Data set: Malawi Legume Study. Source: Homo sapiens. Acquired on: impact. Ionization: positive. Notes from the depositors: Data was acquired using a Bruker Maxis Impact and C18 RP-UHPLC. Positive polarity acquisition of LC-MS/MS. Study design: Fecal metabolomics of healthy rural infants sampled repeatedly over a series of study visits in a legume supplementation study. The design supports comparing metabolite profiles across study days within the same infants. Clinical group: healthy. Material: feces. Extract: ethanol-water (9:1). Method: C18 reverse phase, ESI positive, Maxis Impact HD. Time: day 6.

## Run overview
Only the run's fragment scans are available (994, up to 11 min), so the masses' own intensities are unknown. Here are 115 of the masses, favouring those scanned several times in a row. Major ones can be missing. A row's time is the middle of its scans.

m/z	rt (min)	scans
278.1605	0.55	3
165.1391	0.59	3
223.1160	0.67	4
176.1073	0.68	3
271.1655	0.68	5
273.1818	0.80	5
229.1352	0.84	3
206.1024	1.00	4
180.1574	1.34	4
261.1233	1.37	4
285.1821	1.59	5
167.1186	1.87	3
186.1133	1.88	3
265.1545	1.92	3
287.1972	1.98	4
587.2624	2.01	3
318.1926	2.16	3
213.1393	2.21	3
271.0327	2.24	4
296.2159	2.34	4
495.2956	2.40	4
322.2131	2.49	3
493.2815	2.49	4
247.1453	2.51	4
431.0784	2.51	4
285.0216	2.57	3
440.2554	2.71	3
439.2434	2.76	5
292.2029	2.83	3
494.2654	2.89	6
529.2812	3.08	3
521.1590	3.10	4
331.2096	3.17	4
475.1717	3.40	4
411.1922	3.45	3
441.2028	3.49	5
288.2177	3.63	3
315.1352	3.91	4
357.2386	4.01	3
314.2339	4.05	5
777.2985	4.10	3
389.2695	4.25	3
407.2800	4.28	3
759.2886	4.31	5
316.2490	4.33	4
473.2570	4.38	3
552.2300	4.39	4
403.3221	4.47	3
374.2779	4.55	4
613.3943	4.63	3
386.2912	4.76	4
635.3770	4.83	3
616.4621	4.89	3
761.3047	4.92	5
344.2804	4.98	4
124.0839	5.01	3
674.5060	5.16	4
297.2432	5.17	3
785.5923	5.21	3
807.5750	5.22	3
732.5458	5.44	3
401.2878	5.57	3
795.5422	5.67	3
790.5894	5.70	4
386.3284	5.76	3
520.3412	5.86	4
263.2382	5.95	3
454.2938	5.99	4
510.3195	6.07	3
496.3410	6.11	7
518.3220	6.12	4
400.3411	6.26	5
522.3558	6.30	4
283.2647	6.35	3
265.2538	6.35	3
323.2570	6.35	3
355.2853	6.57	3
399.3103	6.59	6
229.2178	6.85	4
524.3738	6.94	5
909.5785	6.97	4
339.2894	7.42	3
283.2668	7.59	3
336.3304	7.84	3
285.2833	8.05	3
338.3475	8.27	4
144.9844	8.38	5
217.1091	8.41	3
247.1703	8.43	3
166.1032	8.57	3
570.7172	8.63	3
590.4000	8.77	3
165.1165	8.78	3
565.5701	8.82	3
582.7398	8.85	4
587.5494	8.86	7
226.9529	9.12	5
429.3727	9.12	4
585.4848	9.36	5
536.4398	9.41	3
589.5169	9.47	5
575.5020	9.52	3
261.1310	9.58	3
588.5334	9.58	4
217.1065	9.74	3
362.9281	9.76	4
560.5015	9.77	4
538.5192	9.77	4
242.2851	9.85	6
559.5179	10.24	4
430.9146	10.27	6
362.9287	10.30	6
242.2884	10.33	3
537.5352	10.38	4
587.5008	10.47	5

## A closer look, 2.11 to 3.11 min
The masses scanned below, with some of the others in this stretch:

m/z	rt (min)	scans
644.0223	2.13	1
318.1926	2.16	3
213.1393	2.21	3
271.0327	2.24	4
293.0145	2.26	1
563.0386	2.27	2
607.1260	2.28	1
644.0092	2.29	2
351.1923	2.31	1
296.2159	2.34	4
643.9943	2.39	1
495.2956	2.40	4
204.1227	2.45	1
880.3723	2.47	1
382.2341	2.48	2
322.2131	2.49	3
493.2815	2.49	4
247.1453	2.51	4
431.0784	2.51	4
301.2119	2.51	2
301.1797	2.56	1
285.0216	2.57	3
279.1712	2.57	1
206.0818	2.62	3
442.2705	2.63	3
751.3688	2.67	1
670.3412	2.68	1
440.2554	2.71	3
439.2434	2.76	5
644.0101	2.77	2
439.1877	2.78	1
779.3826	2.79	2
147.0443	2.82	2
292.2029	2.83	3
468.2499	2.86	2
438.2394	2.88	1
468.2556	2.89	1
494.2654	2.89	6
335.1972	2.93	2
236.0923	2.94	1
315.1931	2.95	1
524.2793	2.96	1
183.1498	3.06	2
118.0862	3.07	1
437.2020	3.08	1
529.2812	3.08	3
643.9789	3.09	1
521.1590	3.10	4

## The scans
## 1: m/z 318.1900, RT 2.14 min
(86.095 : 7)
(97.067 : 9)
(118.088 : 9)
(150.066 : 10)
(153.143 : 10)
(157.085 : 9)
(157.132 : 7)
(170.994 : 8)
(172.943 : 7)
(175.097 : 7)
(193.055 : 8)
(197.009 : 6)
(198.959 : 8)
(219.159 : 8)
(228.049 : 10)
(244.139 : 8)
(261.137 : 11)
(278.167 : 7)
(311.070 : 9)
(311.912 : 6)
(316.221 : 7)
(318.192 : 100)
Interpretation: The ion is C15H28NO6+. This scan alone may not settle the call.

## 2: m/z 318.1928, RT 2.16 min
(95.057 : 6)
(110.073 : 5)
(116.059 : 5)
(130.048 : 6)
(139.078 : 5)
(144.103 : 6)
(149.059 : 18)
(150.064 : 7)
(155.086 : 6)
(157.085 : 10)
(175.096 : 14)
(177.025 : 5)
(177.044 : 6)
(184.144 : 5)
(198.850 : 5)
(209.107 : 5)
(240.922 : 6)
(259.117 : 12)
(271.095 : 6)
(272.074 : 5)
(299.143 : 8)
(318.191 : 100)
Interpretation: The ion is C15H28NO6+. This scan alone may not settle the call.

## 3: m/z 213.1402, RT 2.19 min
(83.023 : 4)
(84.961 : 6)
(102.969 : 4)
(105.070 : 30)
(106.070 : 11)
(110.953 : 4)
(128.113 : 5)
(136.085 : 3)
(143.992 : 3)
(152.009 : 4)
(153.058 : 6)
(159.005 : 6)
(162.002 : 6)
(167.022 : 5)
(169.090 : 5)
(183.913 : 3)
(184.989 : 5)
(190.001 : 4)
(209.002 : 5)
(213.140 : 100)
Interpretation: The ion is C14H17N2+. This scan alone may not settle the call.

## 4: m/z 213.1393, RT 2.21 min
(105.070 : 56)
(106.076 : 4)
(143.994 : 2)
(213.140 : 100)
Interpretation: The ion is C14H17N2+. This scan alone may not settle the call.
Chance of each structure for C14H17N2 [M]+:
13% 4-methyl-1-[(3-methylphenyl)methyl]pyridin-1-ium-2-amine, Cc1cccc(C[n+]2ccc(C)cc2N)c1
12% 3-methyl-1-[(3-methylphenyl)methyl]pyridin-1-ium-2-amine, Cc1cccc(C[n+]2cccc(C)c2N)c1
8% 5-methyl-1-[(3-methylphenyl)methyl]pyridin-1-ium-2-amine, Cc1cccc(C[n+]2cc(C)ccc2N)c1
67% something else
Peak assignments:
105.070 = C8H9+
213.140 = C14H17N2+ (precursor)

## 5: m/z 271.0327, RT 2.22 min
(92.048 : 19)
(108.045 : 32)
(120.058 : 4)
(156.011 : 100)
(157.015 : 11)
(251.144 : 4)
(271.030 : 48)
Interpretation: Tentatively sulfamethizole, Cc1nnc(NS(=O)(=O)c2ccc(N)cc2)s1 (C9H10N4O2S2, [M+H]+). This scan alone may not settle the call.
Chance of each structure for C9H10N4O2S2 [M+H]+:
51% sulfamethizole, Cc1nnc(NS(=O)(=O)c2ccc(N)cc2)s1
49% something else
Peak assignments:
108.045 = C6H6NO+
156.011 = C6H6NO2S+
271.030 = C9H11N4O2S2+ (precursor)

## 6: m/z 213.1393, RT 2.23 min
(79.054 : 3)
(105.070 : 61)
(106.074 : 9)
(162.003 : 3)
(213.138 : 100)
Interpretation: The ion is C14H17N2+. This scan alone may not settle the call.
Chance of each structure for C14H17N2 [M]+:
13% 3-methyl-1-[(3-methylphenyl)methyl]pyridin-1-ium-2-amine, Cc1cccc(C[n+]2cccc(C)c2N)c1
13% 4-methyl-1-[(3-methylphenyl)methyl]pyridin-1-ium-2-amine, Cc1cccc(C[n+]2ccc(C)cc2N)c1
10% 5-methyl-1-[(3-methylphenyl)methyl]pyridin-1-ium-2-amine, Cc1cccc(C[n+]2cc(C)ccc2N)c1
64% something else
Peak assignments:
79.054 = C6H7+
105.070 = C8H9+
213.138 = C14H17N2+ (precursor)

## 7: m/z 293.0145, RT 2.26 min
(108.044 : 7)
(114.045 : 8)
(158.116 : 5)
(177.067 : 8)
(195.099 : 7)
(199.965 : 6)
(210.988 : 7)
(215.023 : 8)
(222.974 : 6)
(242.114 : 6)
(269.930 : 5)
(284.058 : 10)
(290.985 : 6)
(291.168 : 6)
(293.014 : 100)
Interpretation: Appears at about the same time as scan 5, and the two masses fit one molecule, C9H10N4O2S2, as [M+H]+ there and [M+Na]+ here. The ion is then C9H10N4NaO2S2+.

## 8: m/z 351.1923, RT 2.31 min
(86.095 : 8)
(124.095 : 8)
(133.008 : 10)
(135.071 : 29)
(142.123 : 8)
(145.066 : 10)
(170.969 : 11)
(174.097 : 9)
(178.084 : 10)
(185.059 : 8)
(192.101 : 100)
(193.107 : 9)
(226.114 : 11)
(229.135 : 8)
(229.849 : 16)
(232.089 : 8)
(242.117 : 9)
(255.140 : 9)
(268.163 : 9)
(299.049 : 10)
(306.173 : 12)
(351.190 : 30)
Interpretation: C18H27N2O5+; most likely C18H26N2O5 as [M+H]+. No structure assigned. This scan alone may not settle the call.
Peak assignments:
86.095 = C5H12N+
142.123 = C8H16NO+
145.066 = C10H9O+
185.059 = C12H9O2+
192.101 = C11H14NO2+
229.135 = C14H17N2O+
242.117 = C15H16NO2+
351.190 = C18H27N2O5+ (precursor)

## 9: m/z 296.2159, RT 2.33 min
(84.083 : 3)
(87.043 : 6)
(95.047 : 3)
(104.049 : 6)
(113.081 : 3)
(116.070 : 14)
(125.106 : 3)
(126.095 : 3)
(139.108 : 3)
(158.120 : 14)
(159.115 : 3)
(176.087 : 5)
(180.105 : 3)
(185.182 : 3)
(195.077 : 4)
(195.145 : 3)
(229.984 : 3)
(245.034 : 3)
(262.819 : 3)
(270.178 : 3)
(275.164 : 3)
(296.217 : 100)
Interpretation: Small ions: 87.043 C4H7O2+.

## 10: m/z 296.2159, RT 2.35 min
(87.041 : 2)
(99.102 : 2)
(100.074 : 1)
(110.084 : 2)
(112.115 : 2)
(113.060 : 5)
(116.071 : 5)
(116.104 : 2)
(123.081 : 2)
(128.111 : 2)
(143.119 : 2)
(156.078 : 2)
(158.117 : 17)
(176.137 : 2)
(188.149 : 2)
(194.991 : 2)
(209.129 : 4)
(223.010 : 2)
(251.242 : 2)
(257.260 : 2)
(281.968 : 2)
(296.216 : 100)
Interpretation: Not annotated.

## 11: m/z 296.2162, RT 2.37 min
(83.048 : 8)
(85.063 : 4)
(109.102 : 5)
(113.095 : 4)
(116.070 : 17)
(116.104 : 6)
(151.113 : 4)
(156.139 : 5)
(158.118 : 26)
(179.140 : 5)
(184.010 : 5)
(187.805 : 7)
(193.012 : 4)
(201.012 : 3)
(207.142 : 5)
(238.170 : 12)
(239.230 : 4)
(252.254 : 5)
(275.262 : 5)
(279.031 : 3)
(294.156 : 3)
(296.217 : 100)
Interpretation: Small ions: 109.102 C8H13+.

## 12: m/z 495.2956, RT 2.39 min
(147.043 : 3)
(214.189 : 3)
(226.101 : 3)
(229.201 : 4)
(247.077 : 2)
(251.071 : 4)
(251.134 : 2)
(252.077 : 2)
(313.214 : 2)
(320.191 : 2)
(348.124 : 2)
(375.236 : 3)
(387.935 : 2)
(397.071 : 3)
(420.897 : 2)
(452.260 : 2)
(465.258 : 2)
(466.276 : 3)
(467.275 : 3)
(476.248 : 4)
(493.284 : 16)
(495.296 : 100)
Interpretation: Tentative composition C28H39N4O4+. This scan alone may not settle the call.

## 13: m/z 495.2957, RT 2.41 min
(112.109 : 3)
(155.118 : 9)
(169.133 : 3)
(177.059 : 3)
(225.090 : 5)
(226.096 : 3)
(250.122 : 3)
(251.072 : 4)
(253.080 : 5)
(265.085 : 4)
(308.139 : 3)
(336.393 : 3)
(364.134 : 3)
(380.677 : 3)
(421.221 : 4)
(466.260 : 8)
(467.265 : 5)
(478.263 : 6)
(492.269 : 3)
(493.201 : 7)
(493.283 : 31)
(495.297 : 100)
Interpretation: Tentative composition C28H39N4O4+. This scan alone may not settle the call.

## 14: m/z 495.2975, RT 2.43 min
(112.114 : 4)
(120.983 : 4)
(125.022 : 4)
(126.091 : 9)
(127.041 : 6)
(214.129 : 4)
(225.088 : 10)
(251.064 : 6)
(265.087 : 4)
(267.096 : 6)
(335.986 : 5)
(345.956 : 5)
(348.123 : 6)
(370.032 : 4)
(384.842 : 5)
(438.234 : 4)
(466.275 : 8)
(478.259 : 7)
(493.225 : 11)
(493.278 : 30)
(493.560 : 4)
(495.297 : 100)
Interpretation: The ion is C28H39N4O4+. This scan alone may not settle the call.

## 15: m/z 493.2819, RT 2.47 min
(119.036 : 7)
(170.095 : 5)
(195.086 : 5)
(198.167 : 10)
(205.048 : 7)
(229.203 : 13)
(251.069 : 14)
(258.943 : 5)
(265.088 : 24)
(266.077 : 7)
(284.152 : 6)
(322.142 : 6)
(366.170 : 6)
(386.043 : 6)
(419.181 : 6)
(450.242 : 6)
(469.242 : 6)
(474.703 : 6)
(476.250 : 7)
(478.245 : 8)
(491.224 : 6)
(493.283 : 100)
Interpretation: [M+H]+ of C28H36N4O4; a weak lead is O=C1C2c3cc(ccc3OC2c2ccc(O)cc2)C2CC(O)=NCCCN1CCCCNCCCN2 or something close to it. This scan alone may not settle the call.
Chance of each structure for C28H36N4O4 [M+H]+:
38% O=C1C2c3cc(ccc3OC2c2ccc(O)cc2)C2CC(O)=NCCCN1CCCCNCCCN2
11% O=C1CC2NCCCNCCCCN(CCCN1)C(=O)C1c3c(cccc32)OC1c1ccc(O)cc1
5% O=C1CC2NCCCNCCCCN(CCCN1)C(=O)C=Cc1ccc(O)c(c1)Oc1ccc2cc1
46% something else
Peak assignments:
119.036 = C5H3N4+
229.203 = C11H25N4O+
366.170 = C22H24NO4+
450.242 = C26H32N3O4+ loss of C2H5N
493.283 = C28H37N4O4+ (precursor)

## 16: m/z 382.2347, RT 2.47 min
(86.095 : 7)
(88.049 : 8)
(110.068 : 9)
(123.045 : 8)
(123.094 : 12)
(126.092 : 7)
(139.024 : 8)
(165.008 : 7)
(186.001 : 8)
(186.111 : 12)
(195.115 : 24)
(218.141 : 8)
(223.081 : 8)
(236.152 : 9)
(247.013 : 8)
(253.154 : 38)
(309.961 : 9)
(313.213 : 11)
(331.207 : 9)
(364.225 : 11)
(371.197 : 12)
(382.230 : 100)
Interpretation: Neutral losses: H2O to 364.225. Small ions: 123.045 C7H7O2+.

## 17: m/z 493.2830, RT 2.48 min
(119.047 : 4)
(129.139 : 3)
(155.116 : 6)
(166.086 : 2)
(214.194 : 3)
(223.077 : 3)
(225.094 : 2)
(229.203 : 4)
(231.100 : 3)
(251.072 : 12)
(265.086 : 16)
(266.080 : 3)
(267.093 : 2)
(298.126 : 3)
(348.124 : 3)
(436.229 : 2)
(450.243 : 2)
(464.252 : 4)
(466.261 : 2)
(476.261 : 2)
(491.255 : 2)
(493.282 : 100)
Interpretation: [M+H]+ of C28H36N4O4; a weak lead is O=C1C2c3cc(ccc3OC2c2ccc(O)cc2)C2CC(O)=NCCCN1CCCCNCCCN2 or something close to it. This scan alone may not settle the call.
Chance of each structure for C28H36N4O4 [M+H]+:
34% O=C1C2c3cc(ccc3OC2c2ccc(O)cc2)C2CC(O)=NCCCN1CCCCNCCCN2
10% O=C1CC2NCCCNCCCCN(CCCN1)C(=O)C1c3c(cccc32)OC1c1ccc(O)cc1
5% O=C1CC2NCCCNCCCCN(CCCN1)C(=O)C=Cc1ccc(O)c(c1)Oc1ccc2cc1
51% something else
Peak assignments:
129.139 = C7H17N2+
166.086 = C9H12NO2+
223.077 = C15H11O2+
229.203 = C11H25N4O+
251.072 = C16H11O3+
265.086 = C17H13O3+
348.124 = C21H18NO4+
464.252 = C27H34N3O4+ loss of CH3N
493.282 = C28H37N4O4+ (precursor)

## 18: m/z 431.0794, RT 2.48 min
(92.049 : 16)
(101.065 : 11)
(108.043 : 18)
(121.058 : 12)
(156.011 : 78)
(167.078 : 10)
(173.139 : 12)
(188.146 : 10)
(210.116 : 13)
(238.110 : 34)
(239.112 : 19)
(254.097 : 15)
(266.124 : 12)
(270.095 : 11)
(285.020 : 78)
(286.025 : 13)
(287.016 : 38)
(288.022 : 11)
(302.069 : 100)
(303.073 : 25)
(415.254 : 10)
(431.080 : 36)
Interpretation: C16H20ClN4O6S+; most likely C16H19ClN4O6S as [M+H]+. No structure assigned. This scan alone may not settle the call.
Peak assignments:
92.049 = C6H6N+
156.011 = C6H6NO2S+
238.110 = C12H17ClN3+
431.080 = C16H20ClN4O6S+ (precursor)

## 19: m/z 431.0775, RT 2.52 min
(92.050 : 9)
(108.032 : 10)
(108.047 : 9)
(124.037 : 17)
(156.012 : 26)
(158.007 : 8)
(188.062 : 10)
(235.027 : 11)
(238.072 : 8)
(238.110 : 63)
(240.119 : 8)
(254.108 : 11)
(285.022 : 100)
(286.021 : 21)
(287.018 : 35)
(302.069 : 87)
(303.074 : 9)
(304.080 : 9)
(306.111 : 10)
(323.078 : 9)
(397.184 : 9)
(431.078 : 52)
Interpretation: C16H20ClN4O6S+; most likely C16H19ClN4O6S as [M+H]+. No structure assigned.
Peak assignments:
92.050 = C6H6N+
156.012 = C6H6NO2S+
238.072 = C11H12NO5+
238.110 = C12H17ClN3+
431.078 = C16H20ClN4O6S+ (precursor)

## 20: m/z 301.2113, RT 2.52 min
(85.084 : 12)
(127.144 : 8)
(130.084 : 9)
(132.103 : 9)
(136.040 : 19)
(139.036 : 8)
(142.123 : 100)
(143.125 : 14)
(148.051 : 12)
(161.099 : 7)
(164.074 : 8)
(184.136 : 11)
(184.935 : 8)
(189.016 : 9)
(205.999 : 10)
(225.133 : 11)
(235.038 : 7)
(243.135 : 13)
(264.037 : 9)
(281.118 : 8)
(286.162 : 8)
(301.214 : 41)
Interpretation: C15H29N2O4+; most likely C15H28N2O4 as [M+H]+. No structure assigned. This scan alone may not settle the call.
Peak assignments:
136.040 = C7H6NO2+
142.123 = C8H16NO+
243.135 = C11H19N2O4+ loss of C4H10
301.214 = C15H29N2O4+ (precursor)

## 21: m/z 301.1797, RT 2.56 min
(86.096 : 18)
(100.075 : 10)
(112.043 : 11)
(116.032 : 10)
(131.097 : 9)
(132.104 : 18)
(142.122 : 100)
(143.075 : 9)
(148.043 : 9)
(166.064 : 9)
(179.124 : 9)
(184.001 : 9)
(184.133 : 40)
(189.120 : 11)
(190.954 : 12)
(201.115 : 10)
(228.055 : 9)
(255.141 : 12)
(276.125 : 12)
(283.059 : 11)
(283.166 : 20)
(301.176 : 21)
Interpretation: Small ions: 86.096 C5H12N+.

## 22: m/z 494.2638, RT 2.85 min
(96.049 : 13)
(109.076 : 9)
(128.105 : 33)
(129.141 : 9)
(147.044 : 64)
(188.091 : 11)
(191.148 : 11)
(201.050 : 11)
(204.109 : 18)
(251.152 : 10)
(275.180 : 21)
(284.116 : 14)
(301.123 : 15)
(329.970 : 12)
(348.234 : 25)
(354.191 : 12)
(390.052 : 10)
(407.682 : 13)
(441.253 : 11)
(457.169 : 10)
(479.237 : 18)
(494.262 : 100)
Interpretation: C28H36N3O5+; most likely C28H35N3O5 as [M+H]+. No structure assigned. This scan alone may not settle the call.
Peak assignments:
109.076 = C6H9N2+
147.044 = C9H7O2+
188.091 = C8H14NO4+
201.050 = C7H9N2O5+
275.180 = C21H23+
301.123 = C21H17O2+
348.234 = C24H30NO+
494.262 = C28H36N3O5+ (precursor)

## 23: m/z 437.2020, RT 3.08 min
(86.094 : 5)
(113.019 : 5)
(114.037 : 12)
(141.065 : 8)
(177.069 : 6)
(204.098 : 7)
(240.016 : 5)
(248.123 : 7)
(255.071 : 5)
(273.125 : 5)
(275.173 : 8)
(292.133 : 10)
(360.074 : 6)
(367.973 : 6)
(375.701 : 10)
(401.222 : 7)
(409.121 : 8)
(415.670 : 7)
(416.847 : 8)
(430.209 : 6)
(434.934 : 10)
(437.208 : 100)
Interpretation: Tentative composition C23H30N2NaO5+. This scan alone may not settle the call.

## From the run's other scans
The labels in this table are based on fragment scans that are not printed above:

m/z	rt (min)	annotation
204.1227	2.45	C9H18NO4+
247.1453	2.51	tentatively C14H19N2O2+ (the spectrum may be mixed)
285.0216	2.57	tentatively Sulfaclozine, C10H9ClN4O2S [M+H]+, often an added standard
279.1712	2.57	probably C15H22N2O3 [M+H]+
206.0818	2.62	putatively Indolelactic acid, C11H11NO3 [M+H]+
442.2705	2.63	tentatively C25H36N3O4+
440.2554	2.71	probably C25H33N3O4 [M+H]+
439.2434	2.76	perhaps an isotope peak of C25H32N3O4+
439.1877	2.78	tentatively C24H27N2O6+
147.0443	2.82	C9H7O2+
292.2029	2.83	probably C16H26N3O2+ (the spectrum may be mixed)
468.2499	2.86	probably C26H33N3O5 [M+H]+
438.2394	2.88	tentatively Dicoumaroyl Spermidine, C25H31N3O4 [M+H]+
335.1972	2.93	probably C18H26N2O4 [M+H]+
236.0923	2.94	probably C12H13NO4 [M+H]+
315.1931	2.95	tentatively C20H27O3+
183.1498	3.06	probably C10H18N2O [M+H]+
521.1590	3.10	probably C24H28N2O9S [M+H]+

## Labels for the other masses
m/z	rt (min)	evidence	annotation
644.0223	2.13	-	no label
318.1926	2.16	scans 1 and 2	probably C15H28NO6+
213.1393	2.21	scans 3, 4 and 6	probably C14H17N2+
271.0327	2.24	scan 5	tentatively sulfamethizole, C9H10N4O2S2 [M+H]+, often an added standard
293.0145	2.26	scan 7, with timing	probably [M+Na]+ of the molecule that gives 271.0327 (tentatively sulfamethizole), often an added standard
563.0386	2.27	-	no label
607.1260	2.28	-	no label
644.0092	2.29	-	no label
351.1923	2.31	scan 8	probably C18H26N2O5 [M+H]+
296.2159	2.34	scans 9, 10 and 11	no label
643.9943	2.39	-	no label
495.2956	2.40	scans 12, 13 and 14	tentatively C28H39N4O4+
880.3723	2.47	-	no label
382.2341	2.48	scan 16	no label
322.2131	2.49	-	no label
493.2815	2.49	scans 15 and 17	tentatively O=C1C2c3cc(ccc3OC2c2ccc(O)cc2)C2CC(O)=NCCCN1CCCCNCCCN2 or an isomer, C28H36N4O4 [M+H]+
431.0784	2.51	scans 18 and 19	probably C16H19ClN4O6S [M+H]+
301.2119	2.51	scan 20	probably C15H28N2O4 [M+H]+
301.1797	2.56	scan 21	no label
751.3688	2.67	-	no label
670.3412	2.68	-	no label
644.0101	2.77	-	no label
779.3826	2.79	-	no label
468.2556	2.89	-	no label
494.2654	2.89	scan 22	probably C28H35N3O5 [M+H]+
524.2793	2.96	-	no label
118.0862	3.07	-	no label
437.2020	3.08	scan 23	tentatively C23H30N2NaO5+
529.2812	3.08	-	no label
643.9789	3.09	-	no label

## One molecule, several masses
- At 2.24 min, 2 masses probably come from one molecule, tentatively sulfamethizole (C9H10N4O2S2), often an added standard: 271.0327 [M+H]+ and 293.0145 [M+Na]+.